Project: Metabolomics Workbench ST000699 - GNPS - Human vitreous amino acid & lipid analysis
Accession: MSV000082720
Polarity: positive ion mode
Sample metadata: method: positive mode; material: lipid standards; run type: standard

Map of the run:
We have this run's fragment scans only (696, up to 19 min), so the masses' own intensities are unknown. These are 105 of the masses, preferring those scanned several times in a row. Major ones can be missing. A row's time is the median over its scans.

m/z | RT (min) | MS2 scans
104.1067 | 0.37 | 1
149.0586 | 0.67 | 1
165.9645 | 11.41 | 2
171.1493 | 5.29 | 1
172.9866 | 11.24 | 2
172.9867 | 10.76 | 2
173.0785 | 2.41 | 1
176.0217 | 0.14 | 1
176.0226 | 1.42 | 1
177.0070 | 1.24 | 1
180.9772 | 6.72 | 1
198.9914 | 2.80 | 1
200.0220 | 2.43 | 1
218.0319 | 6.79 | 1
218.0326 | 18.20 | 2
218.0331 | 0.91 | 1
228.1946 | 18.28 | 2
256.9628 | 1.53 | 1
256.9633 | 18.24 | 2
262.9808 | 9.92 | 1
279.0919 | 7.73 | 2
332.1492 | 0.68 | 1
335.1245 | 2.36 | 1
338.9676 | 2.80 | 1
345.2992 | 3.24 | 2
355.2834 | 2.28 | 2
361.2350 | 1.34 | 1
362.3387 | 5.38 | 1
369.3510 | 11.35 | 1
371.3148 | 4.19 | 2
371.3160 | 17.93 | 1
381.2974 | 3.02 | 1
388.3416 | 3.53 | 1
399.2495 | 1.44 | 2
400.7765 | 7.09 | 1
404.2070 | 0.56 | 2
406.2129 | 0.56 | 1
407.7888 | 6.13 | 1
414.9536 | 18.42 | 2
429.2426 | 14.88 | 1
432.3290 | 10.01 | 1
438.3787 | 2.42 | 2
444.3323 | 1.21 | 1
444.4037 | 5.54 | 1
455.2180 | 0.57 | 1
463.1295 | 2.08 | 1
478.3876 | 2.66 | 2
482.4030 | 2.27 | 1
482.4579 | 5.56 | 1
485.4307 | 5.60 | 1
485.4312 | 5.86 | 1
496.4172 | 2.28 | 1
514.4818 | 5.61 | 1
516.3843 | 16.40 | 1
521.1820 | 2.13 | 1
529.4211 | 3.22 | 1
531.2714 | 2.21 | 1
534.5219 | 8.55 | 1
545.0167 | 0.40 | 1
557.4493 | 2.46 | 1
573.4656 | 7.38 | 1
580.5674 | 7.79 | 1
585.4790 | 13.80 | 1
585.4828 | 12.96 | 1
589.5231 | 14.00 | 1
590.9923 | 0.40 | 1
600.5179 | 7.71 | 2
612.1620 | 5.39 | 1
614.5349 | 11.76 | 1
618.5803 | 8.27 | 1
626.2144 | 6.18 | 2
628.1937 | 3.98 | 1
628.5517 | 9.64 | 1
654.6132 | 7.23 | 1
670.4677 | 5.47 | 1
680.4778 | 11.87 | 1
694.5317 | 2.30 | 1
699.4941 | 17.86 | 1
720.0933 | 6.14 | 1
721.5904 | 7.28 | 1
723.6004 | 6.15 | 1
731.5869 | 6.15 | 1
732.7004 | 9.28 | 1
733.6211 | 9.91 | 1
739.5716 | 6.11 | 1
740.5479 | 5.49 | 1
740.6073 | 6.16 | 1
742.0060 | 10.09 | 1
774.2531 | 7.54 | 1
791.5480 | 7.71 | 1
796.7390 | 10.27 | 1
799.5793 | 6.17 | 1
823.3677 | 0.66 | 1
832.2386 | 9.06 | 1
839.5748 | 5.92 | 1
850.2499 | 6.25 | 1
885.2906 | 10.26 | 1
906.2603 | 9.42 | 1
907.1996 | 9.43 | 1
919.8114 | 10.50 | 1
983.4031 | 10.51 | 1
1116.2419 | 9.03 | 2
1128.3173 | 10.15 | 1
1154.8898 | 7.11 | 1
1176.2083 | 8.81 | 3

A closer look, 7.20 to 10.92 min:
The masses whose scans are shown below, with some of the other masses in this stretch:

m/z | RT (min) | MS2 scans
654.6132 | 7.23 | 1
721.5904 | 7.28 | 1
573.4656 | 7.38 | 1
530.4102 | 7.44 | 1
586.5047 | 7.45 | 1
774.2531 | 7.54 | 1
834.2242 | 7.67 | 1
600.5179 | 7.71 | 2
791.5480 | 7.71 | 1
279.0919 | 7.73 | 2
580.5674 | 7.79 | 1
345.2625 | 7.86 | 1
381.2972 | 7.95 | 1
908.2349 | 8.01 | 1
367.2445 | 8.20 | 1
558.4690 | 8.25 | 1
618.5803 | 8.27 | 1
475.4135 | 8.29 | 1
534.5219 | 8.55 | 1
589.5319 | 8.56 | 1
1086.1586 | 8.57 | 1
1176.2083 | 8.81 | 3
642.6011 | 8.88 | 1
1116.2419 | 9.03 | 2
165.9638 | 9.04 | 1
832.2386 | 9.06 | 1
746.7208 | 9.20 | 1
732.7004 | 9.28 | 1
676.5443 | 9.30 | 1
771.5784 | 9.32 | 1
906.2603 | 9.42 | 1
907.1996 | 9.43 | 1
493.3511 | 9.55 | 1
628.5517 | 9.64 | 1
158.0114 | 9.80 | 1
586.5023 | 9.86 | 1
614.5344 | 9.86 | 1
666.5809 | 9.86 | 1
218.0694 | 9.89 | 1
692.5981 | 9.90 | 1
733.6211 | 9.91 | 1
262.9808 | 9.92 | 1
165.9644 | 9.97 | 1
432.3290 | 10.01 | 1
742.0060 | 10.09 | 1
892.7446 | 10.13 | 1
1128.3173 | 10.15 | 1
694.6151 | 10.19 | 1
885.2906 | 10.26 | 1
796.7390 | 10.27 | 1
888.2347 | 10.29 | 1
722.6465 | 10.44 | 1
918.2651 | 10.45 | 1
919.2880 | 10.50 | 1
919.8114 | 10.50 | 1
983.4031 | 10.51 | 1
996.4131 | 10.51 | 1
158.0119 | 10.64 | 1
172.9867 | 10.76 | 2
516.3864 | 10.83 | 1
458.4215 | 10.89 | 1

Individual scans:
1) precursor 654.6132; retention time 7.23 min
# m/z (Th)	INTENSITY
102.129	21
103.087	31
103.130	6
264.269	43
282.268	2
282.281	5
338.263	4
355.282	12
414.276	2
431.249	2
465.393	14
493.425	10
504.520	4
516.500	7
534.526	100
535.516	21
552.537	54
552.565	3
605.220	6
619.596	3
Low-mass fragments fit 103.087 C4H11N2O+, 102.129 C6H16N+.

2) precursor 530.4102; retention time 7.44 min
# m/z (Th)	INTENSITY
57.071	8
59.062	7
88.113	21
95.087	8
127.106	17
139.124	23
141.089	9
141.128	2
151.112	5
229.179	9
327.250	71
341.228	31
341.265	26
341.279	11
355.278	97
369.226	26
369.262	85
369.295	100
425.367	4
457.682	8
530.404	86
Low-mass fragments fit 139.124 C8H15N2+, 95.087 C7H11+, 88.113 C5H14N+, 59.062 C2H7N2+.

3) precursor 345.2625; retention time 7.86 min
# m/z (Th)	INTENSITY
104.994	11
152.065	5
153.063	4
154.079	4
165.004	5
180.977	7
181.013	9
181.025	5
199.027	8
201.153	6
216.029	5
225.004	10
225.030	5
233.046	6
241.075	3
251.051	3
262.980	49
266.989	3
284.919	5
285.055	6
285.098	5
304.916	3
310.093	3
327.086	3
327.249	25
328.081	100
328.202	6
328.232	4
Best ion formula, uncertain: C19H37O5+. Some main peaks are unassigned, so the spectrum may be mixed.

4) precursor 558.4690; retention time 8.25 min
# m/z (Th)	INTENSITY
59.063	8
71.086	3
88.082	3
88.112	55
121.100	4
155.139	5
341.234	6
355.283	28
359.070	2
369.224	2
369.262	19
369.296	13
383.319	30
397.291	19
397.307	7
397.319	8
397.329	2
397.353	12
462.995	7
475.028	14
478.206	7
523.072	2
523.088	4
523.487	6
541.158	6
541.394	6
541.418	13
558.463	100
Low-mass fragments fit 88.112 C5H14N+, 71.086 C5H11+.

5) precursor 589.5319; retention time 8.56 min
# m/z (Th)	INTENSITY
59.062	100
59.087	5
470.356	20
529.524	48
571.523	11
Best ion formula, uncertain: C37H69N2O3+. This ion alone may not settle the call.

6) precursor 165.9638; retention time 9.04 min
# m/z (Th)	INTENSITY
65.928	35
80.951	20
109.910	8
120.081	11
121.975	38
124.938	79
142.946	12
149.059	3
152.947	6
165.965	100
Reads as inorganic or metal-containing ion. (p = 0.80)

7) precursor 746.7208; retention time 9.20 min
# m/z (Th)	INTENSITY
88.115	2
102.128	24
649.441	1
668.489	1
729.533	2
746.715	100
Low-mass fragments fit 102.128 C6H16N+. Candidate ion formulas, none certain: C52H92NO+ 0.10.

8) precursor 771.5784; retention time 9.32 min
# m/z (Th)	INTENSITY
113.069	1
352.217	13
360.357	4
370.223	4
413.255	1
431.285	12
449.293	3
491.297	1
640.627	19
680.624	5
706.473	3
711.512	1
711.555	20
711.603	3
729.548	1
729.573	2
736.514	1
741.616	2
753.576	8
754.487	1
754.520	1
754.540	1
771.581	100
Precursor loses C2H2O to 729.573, C2H4O2 to 711.555.

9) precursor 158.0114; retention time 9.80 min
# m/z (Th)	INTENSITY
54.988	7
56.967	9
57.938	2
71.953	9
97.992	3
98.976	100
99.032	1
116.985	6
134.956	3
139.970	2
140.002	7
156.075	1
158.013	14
Reads as inorganic or metal-containing ion. (p = 0.80)

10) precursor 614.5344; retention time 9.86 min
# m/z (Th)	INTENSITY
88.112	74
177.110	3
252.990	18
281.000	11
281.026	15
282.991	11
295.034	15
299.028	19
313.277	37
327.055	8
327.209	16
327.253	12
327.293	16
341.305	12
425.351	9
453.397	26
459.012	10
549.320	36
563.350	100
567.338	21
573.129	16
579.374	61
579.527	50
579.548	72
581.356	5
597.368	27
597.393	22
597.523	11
Best ion formula, uncertain: C36H72NO6+.

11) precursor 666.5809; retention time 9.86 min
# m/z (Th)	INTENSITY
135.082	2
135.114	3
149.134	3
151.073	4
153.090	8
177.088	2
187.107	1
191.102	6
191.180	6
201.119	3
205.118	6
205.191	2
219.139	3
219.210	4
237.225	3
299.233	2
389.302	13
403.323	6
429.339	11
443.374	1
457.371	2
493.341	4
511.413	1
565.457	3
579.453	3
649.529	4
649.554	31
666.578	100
C44H76NO3+; most likely C44H72O3 as [M+NH4]+. No structure assigned. (p = 0.84).
Possible structures for C44H72O3 [M+NH4]+ (probability):
- CCCCCCCCCCCCCCCC(=O)Oc1cc2c(c(C)c1C)OC(C)(CCC=C(C)CCC=C(C)CCC=C(C)C)CC2 (in silico) 0.18
- something else 0.82
Peaks:
- 666.578 C44H76NO3+ (precursor)
- 649.554 C44H73O3+
- 457.371 C30H49O3+
- 429.339 C28H45O3+
- 403.323 C26H43O3+
- 389.302 C25H41O3+
- 219.210 C16H27+
- 219.139 C14H19O2+
- 191.180 C14H23+
- 149.134 C11H17+

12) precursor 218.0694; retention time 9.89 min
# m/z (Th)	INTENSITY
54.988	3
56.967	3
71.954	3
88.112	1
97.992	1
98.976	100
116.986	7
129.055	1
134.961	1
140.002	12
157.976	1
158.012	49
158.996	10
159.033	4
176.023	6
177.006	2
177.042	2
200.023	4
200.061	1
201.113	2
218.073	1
Likely calcium adduct ion: CaC7H16NO4+. (p = 0.62)

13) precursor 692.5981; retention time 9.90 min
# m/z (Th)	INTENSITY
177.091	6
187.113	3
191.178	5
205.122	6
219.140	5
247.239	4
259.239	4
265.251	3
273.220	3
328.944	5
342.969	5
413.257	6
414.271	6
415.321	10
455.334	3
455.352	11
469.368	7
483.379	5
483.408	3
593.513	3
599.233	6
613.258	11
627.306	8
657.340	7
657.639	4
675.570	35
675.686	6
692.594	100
Precursor loses NH3 to 675.570.

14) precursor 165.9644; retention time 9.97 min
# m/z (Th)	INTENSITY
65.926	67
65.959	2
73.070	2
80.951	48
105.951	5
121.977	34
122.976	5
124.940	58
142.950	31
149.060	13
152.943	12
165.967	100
Reads as inorganic or metal-containing ion. (p = 0.80)

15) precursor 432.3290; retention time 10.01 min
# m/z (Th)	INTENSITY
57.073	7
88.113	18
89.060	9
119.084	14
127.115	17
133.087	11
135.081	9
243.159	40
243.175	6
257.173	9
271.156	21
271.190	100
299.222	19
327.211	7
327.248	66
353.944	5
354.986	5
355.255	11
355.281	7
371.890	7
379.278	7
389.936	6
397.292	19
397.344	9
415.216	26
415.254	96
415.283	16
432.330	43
Precursor loses H2O + NH3 to 397.292. Low-mass fragments fit 89.060 C4H9O2+, 88.113 C5H14N+.

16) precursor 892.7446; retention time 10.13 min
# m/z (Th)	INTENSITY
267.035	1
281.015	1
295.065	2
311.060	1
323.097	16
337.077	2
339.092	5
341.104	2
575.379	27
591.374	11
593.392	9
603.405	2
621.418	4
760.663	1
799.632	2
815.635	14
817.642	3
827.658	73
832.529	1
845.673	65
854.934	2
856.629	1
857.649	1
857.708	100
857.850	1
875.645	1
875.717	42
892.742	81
Precursor loses NH3 to 875.717, H2O + NH3 to 857.708.

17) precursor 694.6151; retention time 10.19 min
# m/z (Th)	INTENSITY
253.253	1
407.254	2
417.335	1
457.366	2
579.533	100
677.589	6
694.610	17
Candidate ion formulas, none certain: C46H80NO3+ 0.57. The first would be C46H76O3 as [M+NH4]+.

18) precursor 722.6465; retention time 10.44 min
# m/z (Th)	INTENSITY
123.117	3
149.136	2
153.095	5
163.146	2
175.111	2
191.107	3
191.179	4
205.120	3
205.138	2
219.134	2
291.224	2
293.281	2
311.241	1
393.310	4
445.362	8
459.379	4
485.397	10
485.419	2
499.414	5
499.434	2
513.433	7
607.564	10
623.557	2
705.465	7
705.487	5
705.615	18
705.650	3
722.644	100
Best ion formula, uncertain: C48H84NO3+. This scan alone may not settle the call. (p = 0.68).
Peaks:
- 722.644 C48H84NO3+ (precursor)
- 705.615 C48H81O3+
- 623.557 C46H71+
- 513.433 C34H57O3+
- 499.414 C33H55O3+
- 485.397 C32H53O3+
- 191.179 C14H23+
- 191.107 C12H15O2+
- 175.111 C12H15O+
- 123.117 C9H15+

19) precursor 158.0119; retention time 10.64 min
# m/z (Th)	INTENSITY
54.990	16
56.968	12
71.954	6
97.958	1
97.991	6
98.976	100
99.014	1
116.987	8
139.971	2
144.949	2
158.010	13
Reads as inorganic or metal-containing ion. (p = 0.80)

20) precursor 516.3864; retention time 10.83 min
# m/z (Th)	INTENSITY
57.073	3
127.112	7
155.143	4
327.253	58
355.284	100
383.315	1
Candidate ion formulas, none certain: C28H54NO7+ 0.31.

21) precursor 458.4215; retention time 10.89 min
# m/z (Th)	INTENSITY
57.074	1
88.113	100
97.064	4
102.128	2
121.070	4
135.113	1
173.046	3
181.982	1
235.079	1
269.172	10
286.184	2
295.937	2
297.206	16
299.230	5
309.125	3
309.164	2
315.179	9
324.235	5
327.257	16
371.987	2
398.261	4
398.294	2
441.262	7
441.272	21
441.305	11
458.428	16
Low-mass fragments fit 88.113 C5H14N+. Candidate ion formulas, none certain: C27H56NO4+ 0.12.

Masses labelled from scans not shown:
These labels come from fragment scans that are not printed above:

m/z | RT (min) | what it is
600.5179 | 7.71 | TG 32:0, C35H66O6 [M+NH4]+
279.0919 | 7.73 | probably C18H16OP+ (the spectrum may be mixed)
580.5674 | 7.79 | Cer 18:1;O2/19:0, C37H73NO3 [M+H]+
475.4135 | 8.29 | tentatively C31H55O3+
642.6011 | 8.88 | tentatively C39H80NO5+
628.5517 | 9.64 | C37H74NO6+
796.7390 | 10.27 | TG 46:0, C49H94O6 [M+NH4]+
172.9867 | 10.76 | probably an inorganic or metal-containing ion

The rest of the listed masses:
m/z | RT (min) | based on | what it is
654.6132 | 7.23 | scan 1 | not assigned
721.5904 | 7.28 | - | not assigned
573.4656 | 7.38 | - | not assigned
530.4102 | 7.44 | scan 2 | not assigned
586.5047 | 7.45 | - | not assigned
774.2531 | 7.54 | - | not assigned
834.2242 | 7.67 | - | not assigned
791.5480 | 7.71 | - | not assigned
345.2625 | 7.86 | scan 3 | tentatively C19H37O5+ (the spectrum may be mixed)
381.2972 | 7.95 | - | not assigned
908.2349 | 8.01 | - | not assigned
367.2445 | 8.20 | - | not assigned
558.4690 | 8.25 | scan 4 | not assigned
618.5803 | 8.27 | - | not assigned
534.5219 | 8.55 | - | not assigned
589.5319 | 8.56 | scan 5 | tentatively C37H69N2O3+
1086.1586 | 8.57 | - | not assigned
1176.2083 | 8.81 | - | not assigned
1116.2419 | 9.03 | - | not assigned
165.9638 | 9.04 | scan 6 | probably an inorganic or metal-containing ion
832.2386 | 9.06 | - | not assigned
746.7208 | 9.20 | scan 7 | not assigned
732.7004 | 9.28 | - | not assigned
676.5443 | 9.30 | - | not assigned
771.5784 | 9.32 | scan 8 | not assigned
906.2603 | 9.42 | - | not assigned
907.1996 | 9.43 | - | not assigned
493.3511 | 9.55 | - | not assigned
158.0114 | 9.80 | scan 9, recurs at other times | probably an inorganic or metal-containing ion (perhaps background, or a peak's tail)
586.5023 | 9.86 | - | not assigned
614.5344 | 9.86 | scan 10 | tentatively C36H72NO6+
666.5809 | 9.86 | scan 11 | probably C44H72O3 [M+NH4]+
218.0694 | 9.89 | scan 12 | probably a calcium adduct ion
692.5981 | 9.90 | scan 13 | not assigned
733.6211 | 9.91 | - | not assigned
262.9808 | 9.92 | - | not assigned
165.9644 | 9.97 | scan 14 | probably an inorganic or metal-containing ion
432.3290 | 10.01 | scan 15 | not assigned
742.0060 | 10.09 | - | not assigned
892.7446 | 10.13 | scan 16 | not assigned
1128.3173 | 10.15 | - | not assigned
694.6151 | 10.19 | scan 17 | not assigned
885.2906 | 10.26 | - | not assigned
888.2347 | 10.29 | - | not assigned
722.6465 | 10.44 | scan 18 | tentatively C48H84NO3+
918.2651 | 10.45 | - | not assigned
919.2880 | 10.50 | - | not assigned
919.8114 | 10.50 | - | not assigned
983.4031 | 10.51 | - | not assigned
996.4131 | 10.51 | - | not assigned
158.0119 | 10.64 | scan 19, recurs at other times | probably an inorganic or metal-containing ion (perhaps background, or a peak's tail)
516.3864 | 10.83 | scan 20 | not assigned
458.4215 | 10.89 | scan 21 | not assigned